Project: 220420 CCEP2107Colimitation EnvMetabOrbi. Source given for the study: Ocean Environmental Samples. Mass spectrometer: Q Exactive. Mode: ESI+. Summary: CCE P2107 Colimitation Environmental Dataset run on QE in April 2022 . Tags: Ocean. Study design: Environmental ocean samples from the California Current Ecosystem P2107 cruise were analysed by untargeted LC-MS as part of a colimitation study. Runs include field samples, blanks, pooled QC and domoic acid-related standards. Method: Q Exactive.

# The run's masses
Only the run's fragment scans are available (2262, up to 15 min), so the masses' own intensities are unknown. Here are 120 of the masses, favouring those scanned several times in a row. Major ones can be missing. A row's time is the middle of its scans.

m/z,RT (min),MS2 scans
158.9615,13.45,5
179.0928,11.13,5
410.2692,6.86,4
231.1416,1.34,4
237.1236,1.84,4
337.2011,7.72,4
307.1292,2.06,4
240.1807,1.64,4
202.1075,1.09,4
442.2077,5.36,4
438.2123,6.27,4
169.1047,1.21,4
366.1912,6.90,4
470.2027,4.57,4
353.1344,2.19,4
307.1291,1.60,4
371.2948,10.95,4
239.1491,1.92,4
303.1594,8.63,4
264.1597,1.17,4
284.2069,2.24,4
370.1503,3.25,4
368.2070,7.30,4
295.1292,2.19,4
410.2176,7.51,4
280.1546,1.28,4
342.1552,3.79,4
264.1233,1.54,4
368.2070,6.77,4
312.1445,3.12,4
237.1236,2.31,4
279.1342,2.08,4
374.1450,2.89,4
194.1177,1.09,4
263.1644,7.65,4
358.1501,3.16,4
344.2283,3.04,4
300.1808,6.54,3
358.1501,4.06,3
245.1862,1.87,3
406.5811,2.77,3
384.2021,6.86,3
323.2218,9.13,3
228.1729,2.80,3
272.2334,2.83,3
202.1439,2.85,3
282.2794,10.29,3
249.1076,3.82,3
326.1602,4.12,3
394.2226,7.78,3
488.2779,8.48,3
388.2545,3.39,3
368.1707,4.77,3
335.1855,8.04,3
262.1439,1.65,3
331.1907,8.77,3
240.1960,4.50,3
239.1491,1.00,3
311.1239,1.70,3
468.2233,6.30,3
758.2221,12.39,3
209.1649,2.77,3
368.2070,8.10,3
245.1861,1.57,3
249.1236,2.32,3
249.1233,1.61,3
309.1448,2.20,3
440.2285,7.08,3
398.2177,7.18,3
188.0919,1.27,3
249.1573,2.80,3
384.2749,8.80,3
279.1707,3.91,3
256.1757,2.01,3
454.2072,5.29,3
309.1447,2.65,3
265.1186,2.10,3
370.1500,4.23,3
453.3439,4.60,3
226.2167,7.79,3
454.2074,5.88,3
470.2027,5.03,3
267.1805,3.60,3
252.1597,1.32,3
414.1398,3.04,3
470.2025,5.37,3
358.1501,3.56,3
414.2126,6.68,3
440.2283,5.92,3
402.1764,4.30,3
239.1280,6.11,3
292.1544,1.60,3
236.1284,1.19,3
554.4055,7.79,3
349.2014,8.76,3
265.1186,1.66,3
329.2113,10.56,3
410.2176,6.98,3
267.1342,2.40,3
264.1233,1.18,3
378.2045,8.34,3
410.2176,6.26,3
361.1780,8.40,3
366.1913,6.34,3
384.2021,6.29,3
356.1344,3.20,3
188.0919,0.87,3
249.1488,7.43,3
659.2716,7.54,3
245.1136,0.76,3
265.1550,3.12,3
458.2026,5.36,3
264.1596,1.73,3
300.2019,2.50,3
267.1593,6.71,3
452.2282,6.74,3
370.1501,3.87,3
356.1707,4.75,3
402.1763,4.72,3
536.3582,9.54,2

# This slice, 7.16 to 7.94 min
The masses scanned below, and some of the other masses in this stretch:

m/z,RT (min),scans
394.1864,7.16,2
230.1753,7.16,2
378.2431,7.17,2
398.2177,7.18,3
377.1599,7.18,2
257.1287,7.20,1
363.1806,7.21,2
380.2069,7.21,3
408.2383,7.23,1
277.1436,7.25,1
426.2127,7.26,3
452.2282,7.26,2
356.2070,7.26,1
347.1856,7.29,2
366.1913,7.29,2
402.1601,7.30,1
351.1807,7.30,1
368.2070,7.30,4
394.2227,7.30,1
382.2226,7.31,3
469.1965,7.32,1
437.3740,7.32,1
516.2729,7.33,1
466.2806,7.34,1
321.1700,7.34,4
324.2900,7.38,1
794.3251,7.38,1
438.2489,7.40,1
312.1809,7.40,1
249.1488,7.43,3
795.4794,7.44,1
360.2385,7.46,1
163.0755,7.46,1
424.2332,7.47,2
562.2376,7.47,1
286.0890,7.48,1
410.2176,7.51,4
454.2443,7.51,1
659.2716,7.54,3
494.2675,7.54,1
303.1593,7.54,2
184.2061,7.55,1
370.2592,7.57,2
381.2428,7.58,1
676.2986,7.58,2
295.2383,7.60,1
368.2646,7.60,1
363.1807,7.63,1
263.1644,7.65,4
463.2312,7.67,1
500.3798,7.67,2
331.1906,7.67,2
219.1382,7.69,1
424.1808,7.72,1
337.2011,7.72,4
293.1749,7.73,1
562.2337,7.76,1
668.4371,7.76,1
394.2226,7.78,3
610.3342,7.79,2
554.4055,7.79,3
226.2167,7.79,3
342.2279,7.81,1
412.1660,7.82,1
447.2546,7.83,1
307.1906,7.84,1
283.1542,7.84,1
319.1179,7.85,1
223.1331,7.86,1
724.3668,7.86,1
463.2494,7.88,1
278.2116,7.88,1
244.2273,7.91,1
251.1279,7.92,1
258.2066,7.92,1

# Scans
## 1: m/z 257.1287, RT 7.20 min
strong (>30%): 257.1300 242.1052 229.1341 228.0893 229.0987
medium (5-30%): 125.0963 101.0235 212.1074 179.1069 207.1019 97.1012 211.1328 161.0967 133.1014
Composition C15H17N2O2+; not identified further. Confidence 0.91.
Annotated peaks:
- 97.1012: C7H13+
- 125.0963: C8H13O+
- 161.0967: C11H13O+
- 179.1069: C11H15O2+
- 212.1074: C14H14NO+
- 228.0893: C13H12N2O2+•
- 229.1341: C14H17N2O+
- 242.1052: C14H14N2O2+•
- 257.1300: precursor

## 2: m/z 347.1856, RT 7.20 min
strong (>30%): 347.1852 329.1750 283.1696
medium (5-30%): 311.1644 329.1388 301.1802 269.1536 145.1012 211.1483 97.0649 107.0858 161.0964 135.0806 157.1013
Composition C20H27O5+; not identified further. Confidence 1.00.
Annotated peaks:
- 97.0649: C6H9O+
- 107.0858: C8H11+
- 135.0806: C9H11O+
- 157.1013: C12H13+
- 161.0964: C11H13O+
- 211.1483: C16H19+
- 269.1536: C18H21O2+
- 283.1696: C19H23O2+
- 301.1802: C19H25O3+
- 311.1644: C20H23O3+
- 329.1750: C20H25O4+
- 347.1852: precursor

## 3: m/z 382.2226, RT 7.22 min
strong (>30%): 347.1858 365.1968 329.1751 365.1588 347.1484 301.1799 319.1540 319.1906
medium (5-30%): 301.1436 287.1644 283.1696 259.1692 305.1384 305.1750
Ion C20H32NO6+, likely [M+NH4]+ of C20H28O6; structure open. Confidence 0.98.
Annotated peaks:
- 259.1692: C17H23O2+
- 283.1696: C19H23O2+
- 287.1644: C18H23O3+
- 301.1436: C18H21O4+
- 301.1799: C19H25O3+
- 305.1384: C17H21O5+
- 305.1750: C18H25O4+
- 319.1540: C18H23O5+
- 319.1906: C19H27O4+
- 329.1751: C20H25O4+
- 347.1858: C20H27O5+
- 365.1968: C20H29O6+

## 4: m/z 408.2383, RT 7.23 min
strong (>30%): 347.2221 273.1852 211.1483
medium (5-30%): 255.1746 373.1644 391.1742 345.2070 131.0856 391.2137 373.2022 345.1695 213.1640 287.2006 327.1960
Ion C22H34NO6+, likely [M+NH4]+ of C22H30O6; structure open. Confidence 0.99.
Annotated peaks:
- 131.0856: C10H11+
- 211.1483: C16H19+
- 213.1640: C16H21+
- 255.1746: C18H23O+
- 273.1852: C18H25O2+
- 287.2006: C19H27O2+
- 327.1960: C21H27O3+
- 345.1695: C20H25O5+
- 345.2070: C21H29O4+
- 347.2221: C21H31O4+
- 373.2022: C22H29O5+

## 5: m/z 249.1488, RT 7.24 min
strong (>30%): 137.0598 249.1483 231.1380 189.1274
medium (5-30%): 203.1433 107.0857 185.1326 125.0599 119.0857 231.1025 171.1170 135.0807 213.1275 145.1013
Ion C15H21O3+, likely [M+H]+ of C15H20O3; structure open. Confidence 0.79.
Annotated peaks:
- 107.0857: C8H11+
- 119.0857: C9H11+
- 125.0599: C7H9O2+
- 135.0807: C9H11O+
- 137.0598: C8H9O2+
- 171.1170: C13H15+
- 185.1326: C14H17+
- 189.1274: C13H17O+
- 203.1433: C14H19O+
- 213.1275: C15H17O+
- 231.1380: C15H19O2+
- 249.1483: precursor

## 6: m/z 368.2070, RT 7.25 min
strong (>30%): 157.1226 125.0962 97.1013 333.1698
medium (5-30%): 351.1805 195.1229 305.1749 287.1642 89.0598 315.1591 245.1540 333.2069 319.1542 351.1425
Ion C19H30NO6+, likely [M+NH4]+ of C19H26O6; structure open. Confidence 0.99.
Annotated peaks:
- 89.0598: C4H9O2+
- 97.1013: C7H13+
- 125.0962: C8H13O+
- 157.1226: C9H17O2+
- 195.1229: C8H19O5+
- 245.1540: C16H21O2+
- 287.1642: C18H23O3+
- 305.1749: C18H25O4+
- 315.1591: C19H23O4+
- 319.1542: C18H23O5+
- 333.1698: C19H25O5+
- 351.1805: C19H27O6+

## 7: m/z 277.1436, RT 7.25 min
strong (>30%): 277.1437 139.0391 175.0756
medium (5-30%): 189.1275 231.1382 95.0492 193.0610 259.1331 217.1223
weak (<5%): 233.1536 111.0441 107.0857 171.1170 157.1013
Composition C16H21O4+; not identified further. Confidence 1.00.
Annotated peaks:
- 95.0492: C6H7O+
- 107.0857: C8H11+
- 111.0441: C6H7O2+
- 139.0391: C7H7O3+
- 171.1170: C13H15+
- 175.0756: C11H11O2+
- 189.1275: C13H17O+
- 217.1223: C14H17O2+
- 231.1382: C15H19O2+
- 233.1536: C15H21O2+
- 259.1331: C16H19O3+
- 277.1437: precursor

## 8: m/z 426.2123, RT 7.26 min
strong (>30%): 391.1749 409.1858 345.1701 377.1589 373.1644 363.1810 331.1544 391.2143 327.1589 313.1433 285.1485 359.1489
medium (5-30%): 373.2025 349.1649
Ion C21H32NO8+, likely [M+NH4]+ of C21H28O8; structure open. Confidence 0.97.
Annotated peaks:
- 285.1485: C18H21O3+
- 313.1433: C19H21O4+
- 327.1589: C20H23O4+
- 331.1544: C19H23O5+
- 345.1701: C20H25O5+
- 349.1649: C19H25O6+
- 359.1489: C20H23O6+
- 363.1810: C20H27O6+
- 373.1644: C21H25O6+
- 377.1589: C20H25O7+
- 391.1749: C21H27O7+
- 409.1858: C21H29O8+

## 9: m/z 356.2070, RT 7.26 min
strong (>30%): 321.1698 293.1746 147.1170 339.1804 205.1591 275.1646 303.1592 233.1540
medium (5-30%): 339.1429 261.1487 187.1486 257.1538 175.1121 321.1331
Ion C18H30NO6+, likely [M+NH4]+ of C18H26O6; structure open. Confidence 0.96.
Annotated peaks:
- 147.1170: C11H15+
- 175.1121: C12H15O+
- 187.1486: C14H19+
- 205.1591: C14H21O+
- 233.1540: C15H21O2+
- 257.1538: C17H21O2+
- 261.1487: C16H21O3+
- 275.1646: C17H23O3+
- 293.1746: C17H25O4+
- 303.1592: C18H23O4+
- 321.1698: C18H25O5+
- 339.1804: C18H27O6+

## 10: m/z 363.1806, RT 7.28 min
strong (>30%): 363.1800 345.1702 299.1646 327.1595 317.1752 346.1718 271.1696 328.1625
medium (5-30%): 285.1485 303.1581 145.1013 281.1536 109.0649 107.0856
Composition C20H27O6+; not identified further. Confidence 1.00.
Annotated peaks:
- 107.0856: C8H11+
- 109.0649: C7H9O+
- 271.1696: C18H23O2+
- 281.1536: C19H21O2+
- 285.1485: C18H21O3+
- 299.1646: C19H23O3+
- 317.1752: C19H25O4+
- 327.1595: C20H23O4+
- 345.1702: C20H25O5+
- 363.1800: precursor

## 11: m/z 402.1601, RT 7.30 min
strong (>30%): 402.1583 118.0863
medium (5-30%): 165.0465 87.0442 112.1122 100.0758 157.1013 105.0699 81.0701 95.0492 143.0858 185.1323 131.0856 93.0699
Low-mass fragments fit 157.1013 C12H13+, 143.0858 C11H11+, 131.0856 C10H11+, 118.0863 C5H12NO2+, 112.1122 C7H14N+, 105.0699 C8H9+, 100.0758 C5H10NO+, 95.0492 C6H7O+, 93.0699 C7H9+, 87.0442 C4H7O2+, 81.0701 C6H9+.

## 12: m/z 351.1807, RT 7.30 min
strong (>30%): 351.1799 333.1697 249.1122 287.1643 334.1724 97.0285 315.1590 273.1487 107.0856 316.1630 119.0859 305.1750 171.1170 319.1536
Comes out with scan 6, and together they fit one molecule, C19H26O6, as [M+NH4]+ there and [M+H]+ here. So this ion is probably C19H27O6+.
Annotated peaks:
- 97.0285: C5H5O2+
- 107.0856: C8H11+
- 119.0859: C9H11+
- 171.1170: C13H15+
- 249.1122: C14H17O4+
- 273.1487: C17H21O3+
- 287.1643: C18H23O3+
- 305.1750: C18H25O4+
- 315.1590: C19H23O4+
- 319.1536: C18H23O5+
- 333.1697: C19H25O5+
- 351.1799: precursor

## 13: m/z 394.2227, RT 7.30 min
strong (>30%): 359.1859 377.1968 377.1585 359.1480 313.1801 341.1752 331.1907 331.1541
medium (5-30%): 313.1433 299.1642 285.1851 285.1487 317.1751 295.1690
Ion C21H32NO6+, likely [M+NH4]+ of C21H28O6; structure open. Confidence 0.97.
Annotated peaks:
- 285.1487: C18H21O3+
- 285.1851: C19H25O2+
- 295.1690: C20H23O2+
- 299.1642: C19H23O3+
- 313.1433: C19H21O4+
- 313.1801: C20H25O3+
- 317.1751: C19H25O4+
- 331.1541: C19H23O5+
- 331.1907: C20H27O4+
- 341.1752: C21H25O4+
- 359.1859: C21H27O5+
- 377.1968: C21H29O6+

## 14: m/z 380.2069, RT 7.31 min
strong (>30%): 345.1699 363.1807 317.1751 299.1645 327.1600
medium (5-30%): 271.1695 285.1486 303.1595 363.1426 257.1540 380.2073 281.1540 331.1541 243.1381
Ion C20H30NO6+, likely [M+NH4]+ of C20H26O6; structure open. Confidence 0.99.
Annotated peaks:
- 243.1381: C16H19O2+
- 257.1540: C17H21O2+
- 271.1695: C18H23O2+
- 281.1540: C19H21O2+
- 285.1486: C18H21O3+
- 299.1645: C19H23O3+
- 303.1595: C18H23O4+
- 317.1751: C19H25O4+
- 327.1600: C20H23O4+
- 331.1541: C19H23O5+
- 345.1699: C20H25O5+
- 363.1807: C20H27O6+
- 380.2073: precursor

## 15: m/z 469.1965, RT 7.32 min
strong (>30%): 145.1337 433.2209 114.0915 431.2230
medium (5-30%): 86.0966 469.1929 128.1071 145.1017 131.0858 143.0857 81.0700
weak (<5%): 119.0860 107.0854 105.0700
Formula candidates: C21H26ClN10O+, score 0.12. Losses from the precursor: HCl to 433.2209. Low-mass fragments fit 145.1337 C7H17N2O+, 143.0857 C11H11+, 131.0858 C10H11+, 128.1071 C7H14NO+, 114.0915 C6H12NO+, 86.0966 C5H12N+, 81.0700 C6H9+. Often a marker: 86.0966 (leucine or isoleucine immonium); isomers are possible.

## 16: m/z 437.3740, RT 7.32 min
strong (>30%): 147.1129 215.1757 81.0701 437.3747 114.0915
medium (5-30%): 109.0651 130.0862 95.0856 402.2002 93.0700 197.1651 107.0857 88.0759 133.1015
Tentative composition C26H49N2O3+. This ion alone may not settle the call. Confidence 0.88.
Annotated peaks:
- 81.0701: C6H9+
- 88.0759: C4H10NO+
- 93.0700: C7H9+
- 95.0856: C7H11+
- 107.0857: C8H11+
- 109.0651: C7H9O+
- 114.0915: C6H12NO+
- 130.0862: C6H12NO2+
- 147.1129: C6H15N2O2+
- 197.1651: C11H21N2O+
- 215.1757: C11H23N2O2+
- 437.3747: precursor

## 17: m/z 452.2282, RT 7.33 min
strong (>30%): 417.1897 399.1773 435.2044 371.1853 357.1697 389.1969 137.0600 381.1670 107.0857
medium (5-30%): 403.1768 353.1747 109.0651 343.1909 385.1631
Ion C23H34NO8+, likely [M+NH4]+ of C23H30O8; structure open. Confidence 0.96.
Annotated peaks:
- 107.0857: C8H11+
- 109.0651: C7H9O+
- 137.0600: C8H9O2+
- 343.1909: C21H27O4+
- 353.1747: C22H25O4+
- 357.1697: C21H25O5+
- 371.1853: C22H27O5+
- 389.1969: C22H29O6+
- 403.1768: C22H27O7+

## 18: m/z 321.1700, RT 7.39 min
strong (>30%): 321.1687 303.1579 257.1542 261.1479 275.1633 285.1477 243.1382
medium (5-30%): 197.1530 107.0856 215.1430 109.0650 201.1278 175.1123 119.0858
Ion C18H25O5+, likely [M+H]+ of C18H24O5; structure open. Confidence 0.88.
Annotated peaks:
- 107.0856: C8H11+
- 109.0650: C7H9O+
- 119.0858: C9H11+
- 175.1123: C12H15O+
- 197.1530: C12H21O2+
- 201.1278: C14H17O+
- 215.1430: C15H19O+
- 243.1382: C16H19O2+
- 257.1542: C17H21O2+
- 261.1479: C16H21O3+
- 321.1687: precursor

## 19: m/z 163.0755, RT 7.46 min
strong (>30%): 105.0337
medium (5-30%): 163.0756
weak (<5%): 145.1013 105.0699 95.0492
Composition C10H11O2+; not identified further. Confidence 1.00.
Annotated peaks:
- 105.0337: C7H5O+
- 163.0756: precursor

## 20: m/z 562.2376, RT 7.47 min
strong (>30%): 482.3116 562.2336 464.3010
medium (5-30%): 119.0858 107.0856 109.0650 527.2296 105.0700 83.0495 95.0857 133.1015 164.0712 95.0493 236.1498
Low-mass fragments fit 119.0858 C9H11+, 109.0650 C7H9O+, 107.0856 C8H11+, 105.0700 C8H9+, 95.0857 C7H11+, 95.0493 C6H7O+, 83.0495 C5H7O+.

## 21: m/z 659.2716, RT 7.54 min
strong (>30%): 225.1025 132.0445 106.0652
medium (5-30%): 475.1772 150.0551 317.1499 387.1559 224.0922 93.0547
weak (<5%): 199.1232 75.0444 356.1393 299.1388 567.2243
Ion C35H39N4O9+, likely [M+H]+ of C35H38N4O9; structure open. Confidence 0.92. Class: Benzene and substituted derivatives.
Possible structures for C35H38N4O9 [M+H]+ (probability):
- O=C(Nc1ccc(Cc2ccc(NC(=O)OCC(O)CO)cc2)cc1)Nc1ccc(Cc2ccc(NC(=O)OCC(O)CO)cc2)cc1 (in silico), p=20%
- none of these, p=80%
Annotated peaks:
- 93.0547: C3H9O3+
- 106.0652: C7H8N+
- 132.0445: C8H6NO+
- 150.0551: C8H8NO2+
- 199.1232: C13H15N2+
- 224.0922: C11H14NO4+
- 225.1025: C14H13N2O+
- 317.1499: C17H21N2O4+
- 387.1559: C20H23N2O6+
- 475.1772: C31H25NO4+•

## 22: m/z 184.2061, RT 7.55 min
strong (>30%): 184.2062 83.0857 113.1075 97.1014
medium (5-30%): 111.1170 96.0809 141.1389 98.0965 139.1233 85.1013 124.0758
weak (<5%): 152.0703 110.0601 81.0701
Ion C12H26N+, likely [M+H]+ of C12H25N; structure open. Confidence 0.88. Class: Organonitrogen compounds.
Possible structures for C12H25N [M+H]+ (probability):
- dodec-4-en-1-amine, CCCCCCCC=CCCCN, p=14%
- cyclododecanamine, NC1CCCCCCCCCCC1, p=4%
- none of these, p=82%
Annotated peaks:
- 81.0701: C6H9+
- 83.0857: C6H11+
- 85.1013: C6H13+
- 97.1014: C7H13+
- 98.0965: C6H12N+
- 111.1170: C8H15+
- 184.2062: precursor

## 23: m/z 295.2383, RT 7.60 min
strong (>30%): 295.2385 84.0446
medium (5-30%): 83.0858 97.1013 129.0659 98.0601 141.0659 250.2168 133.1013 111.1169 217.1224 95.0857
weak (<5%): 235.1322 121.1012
Tentative composition C17H31N2O2+. Confidence 0.60.
Annotated peaks:
- 83.0858: C6H11+
- 84.0446: C4H6NO+
- 95.0857: C7H11+
- 97.1013: C7H13+
- 98.0601: C5H8NO+
- 111.1169: C8H15+
- 121.1012: C9H13+
- 129.0659: C5H9N2O2+
- 141.0659: C6H9N2O2+
- 250.2168: C16H28NO+
- 295.2385: precursor

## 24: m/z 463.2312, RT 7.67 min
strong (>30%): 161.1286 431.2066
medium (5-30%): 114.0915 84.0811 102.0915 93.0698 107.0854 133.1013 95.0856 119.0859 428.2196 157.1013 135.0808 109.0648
Formula candidates: C22H27N10O2+, score 0.17. Low-mass fragments fit 161.1286 C7H17N2O2+, 157.1013 C12H13+, 135.0808 C9H11O+, 119.0859 C9H11+, 114.0915 C6H12NO+, 109.0648 C7H9O+, 107.0854 C8H11+, 102.0915 C5H12NO+, 95.0856 C7H11+, 93.0698 C7H9+, 84.0811 C5H10N+. Often a marker: 84.0811 (lysine or pipecolate immonium); isomers are possible.

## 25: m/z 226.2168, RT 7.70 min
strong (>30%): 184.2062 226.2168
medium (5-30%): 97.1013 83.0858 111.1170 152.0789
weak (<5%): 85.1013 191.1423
Ion C14H28NO+, likely [M+H]+ of C14H27NO; structure open. Confidence 0.73.
Annotated peaks:
- 83.0858: C6H11+
- 97.1013: C7H13+
- 111.1170: C8H15+
- 184.2062: C12H26N+
- 226.2168: precursor

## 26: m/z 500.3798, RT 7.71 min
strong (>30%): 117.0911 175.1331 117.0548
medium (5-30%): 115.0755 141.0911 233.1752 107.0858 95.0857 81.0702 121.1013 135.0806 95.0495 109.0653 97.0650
[M+NH4]+ of C24H50O9; probably PPG (8), CC(O)COC(C)COC(C)COC(C)COC(C)COC(C)COC(C)COC(C)CO or a near isomer. Confidence 0.79. Class: Organooxygen compounds.
Possible structures for C24H50O9 [M+NH4]+ (probability):
- PPG (8), CC(O)COC(C)COC(C)COC(C)COC(C)COC(C)COC(C)COC(C)CO, p=29%
- none of these, p=71%
Annotated peaks:
- 81.0702: C6H9+
- 95.0495: C6H7O+
- 95.0857: C7H11+
- 97.0650: C6H9O+
- 107.0858: C8H11+
- 109.0653: C7H9O+
- 115.0755: C6H11O2+
- 117.0548: C5H9O3+
- 117.0911: C6H13O2+
- 121.1013: C9H13+
- 135.0806: C9H11O+
- 141.0911: C8H13O2+
- 175.1331: C9H19O3+
- 233.1752: C12H25O4+

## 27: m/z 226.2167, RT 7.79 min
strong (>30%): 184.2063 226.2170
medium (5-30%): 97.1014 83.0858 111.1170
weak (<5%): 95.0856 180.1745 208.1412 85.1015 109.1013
Ion C14H28NO+, likely [M+H]+ of C14H27NO; structure open. Confidence 0.72.
Annotated peaks:
- 83.0858: C6H11+
- 97.1014: C7H13+
- 111.1170: C8H15+
- 184.2063: C12H26N+
- 226.2170: precursor

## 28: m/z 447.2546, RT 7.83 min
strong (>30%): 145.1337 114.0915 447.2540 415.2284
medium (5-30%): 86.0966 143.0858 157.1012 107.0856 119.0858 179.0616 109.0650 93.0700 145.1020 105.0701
Losses from the precursor: CH4O to 415.2284. Low-mass fragments fit 157.1012 C12H13+, 145.1337 C7H17N2O+, 143.0858 C11H11+, 119.0858 C9H11+, 114.0915 C6H12NO+, 109.0650 C7H9O+, 107.0856 C8H11+, 105.0701 C8H9+, 93.0700 C7H9+, 86.0966 C5H12N+. Often a marker: 86.0966 (leucine or isoleucine immonium); isomers are possible.

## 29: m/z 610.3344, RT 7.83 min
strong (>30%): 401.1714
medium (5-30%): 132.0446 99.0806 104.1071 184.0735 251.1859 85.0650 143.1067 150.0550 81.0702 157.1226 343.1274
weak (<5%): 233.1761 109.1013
Tentative composition C30H48N3O10+. This scan alone may not settle the call.

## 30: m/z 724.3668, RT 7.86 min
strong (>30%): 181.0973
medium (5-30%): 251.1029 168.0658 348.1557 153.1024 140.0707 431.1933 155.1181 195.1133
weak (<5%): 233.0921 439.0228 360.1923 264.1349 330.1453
Low-mass fragments fit 168.0658 C8H10NO3+, 155.1181 C8H15N2O+, 153.1024 C8H13N2O+, 140.0707 C7H10NO2+.

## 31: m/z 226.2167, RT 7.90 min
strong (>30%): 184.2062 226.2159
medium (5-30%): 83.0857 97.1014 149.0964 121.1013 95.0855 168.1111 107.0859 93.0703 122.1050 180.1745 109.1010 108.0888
Ion C14H28NO+, likely [M+H]+ of C14H27NO; structure open. Confidence 0.83.
Annotated peaks:
- 83.0857: C6H11+
- 93.0703: C7H9+
- 95.0855: C7H11+
- 97.1014: C7H13+
- 107.0859: C8H11+
- 109.1010: C8H13+
- 121.1013: C9H13+
- 180.1745: C12H22N+
- 184.2062: C12H26N+
- 226.2159: precursor

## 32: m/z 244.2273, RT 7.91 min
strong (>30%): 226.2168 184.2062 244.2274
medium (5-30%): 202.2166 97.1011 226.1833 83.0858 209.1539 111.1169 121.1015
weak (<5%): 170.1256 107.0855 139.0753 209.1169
Ion C14H30NO2+, likely [M+H]+ of C14H29NO2; structure open. Confidence 0.95.
Possible structures for C14H29NO2 [M+H]+ (probability):
- N-(10-hydroxy-10-methylundecyl)acetamide, CC(=O)NCCCCCCCCCC(C)(C)O, p=6%
- N-(12-hydroxydodecyl)acetamide, CC(=O)NCCCCCCCCCCCCO, p=4%
- none of these, p=90%
Annotated peaks:
- 83.0858: C6H11+
- 97.1011: C7H13+
- 111.1169: C8H15+
- 121.1015: C9H13+
- 184.2062: C12H26N+
- 202.2166: C12H28NO+
- 226.2168: C14H28NO+
- 244.2274: precursor

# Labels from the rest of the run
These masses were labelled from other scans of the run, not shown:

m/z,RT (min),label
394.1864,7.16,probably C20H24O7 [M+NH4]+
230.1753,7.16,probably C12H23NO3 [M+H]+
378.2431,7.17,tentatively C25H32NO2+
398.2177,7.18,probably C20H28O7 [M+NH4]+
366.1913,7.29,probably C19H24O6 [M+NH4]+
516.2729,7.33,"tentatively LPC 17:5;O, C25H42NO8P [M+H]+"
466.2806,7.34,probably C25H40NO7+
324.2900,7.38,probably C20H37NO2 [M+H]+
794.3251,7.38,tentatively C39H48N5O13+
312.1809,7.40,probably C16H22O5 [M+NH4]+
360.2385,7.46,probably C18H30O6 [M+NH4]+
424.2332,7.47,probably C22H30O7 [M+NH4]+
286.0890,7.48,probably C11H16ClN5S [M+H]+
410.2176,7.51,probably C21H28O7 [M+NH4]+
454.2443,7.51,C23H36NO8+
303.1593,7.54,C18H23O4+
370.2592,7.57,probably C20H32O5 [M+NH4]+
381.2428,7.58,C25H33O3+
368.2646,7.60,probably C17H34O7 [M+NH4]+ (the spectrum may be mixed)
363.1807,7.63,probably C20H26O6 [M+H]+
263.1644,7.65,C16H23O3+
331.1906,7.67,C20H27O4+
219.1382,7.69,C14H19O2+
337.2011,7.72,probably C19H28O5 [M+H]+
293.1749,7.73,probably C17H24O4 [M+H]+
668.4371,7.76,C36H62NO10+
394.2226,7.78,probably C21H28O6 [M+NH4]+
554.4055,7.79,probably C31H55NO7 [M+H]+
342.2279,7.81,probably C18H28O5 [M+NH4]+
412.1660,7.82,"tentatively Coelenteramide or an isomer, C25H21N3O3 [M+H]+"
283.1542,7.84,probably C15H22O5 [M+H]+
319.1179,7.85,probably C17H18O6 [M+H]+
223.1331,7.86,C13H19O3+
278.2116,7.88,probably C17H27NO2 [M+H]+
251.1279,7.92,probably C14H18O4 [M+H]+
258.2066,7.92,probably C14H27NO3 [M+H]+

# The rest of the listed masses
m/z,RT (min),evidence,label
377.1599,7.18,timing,probably [M+H]+ of the molecule that gives 394.1864 (C20H24O7)
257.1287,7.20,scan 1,C15H17N2O2+
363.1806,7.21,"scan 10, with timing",probably [M+H-H2O]+ of the molecule that gives 398.2177 (C20H28O7)
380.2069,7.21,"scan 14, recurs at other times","probably C20H26O6 [M+NH4]+ (perhaps background, or a peak's tail)"
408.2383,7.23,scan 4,probably C22H30O6 [M+NH4]+
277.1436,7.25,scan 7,C16H21O4+
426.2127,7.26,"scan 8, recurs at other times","probably C21H28O8 [M+NH4]+ (perhaps background, or a peak's tail)"
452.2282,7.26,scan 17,probably C23H30O8 [M+NH4]+
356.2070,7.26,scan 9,probably C18H26O6 [M+NH4]+
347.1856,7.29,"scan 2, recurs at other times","C20H27O5+ (perhaps background, or a peak's tail)"
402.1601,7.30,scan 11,unlabelled
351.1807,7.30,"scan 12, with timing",probably [M+H]+ of the molecule that gives 368.2070 (C19H26O6)
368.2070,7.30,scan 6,probably C19H26O6 [M+NH4]+
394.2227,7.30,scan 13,probably C21H28O6 [M+NH4]+
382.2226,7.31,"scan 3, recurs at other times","probably C20H28O6 [M+NH4]+ (perhaps background, or a peak's tail)"
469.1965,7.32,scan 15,unlabelled
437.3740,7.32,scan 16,tentatively C26H49N2O3+
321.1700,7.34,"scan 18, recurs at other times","probably C18H24O5 [M+H]+ (perhaps background, or a peak's tail)"
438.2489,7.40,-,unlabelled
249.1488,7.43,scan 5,probably C15H20O3 [M+H]+
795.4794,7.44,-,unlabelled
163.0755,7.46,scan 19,C10H11O2+
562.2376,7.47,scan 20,unlabelled
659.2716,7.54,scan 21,probably C35H38N4O9 [M+H]+
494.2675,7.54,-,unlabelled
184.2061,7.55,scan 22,probably C12H25N [M+H]+
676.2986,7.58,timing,probably [M+NH4]+ of the molecule that gives 659.2716 (C35H38N4O9)
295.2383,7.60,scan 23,tentatively C17H31N2O2+
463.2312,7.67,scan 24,unlabelled
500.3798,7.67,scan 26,"likely PPG (8) or an isomer, C24H50O9 [M+NH4]+, usually a lab contaminant"
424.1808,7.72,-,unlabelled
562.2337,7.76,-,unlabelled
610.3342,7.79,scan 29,tentatively C30H48N3O10+
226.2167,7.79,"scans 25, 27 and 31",probably C14H27NO [M+H]+
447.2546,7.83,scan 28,unlabelled
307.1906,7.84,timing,probably [M+H-H2O]+ of the molecule that gives 342.2279 (C18H28O5)
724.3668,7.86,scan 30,unlabelled
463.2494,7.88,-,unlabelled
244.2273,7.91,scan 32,probably C14H29NO2 [M+H]+

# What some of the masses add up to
- At 7.16 min, 2 masses probably come from one molecule, C20H24O7: 394.1864 [M+NH4]+ and 377.1599 [M+H]+.
- At 7.18 min, 2 masses probably come from one molecule, C20H28O7: 398.2177 [M+NH4]+ and 363.1806 [M+H-H2O]+.
- At 7.30 min, 2 masses probably come from one molecule, C19H26O6: 368.2070 [M+NH4]+ and 351.1807 [M+H]+.
- At 7.54 min, 2 masses probably come from one molecule, C35H38N4O9: 659.2716 [M+H]+ and 676.2986 [M+NH4]+.
- At 7.81 min, 2 masses probably come from one molecule, C18H28O5: 342.2279 [M+NH4]+ and 307.1906 [M+H-H2O]+.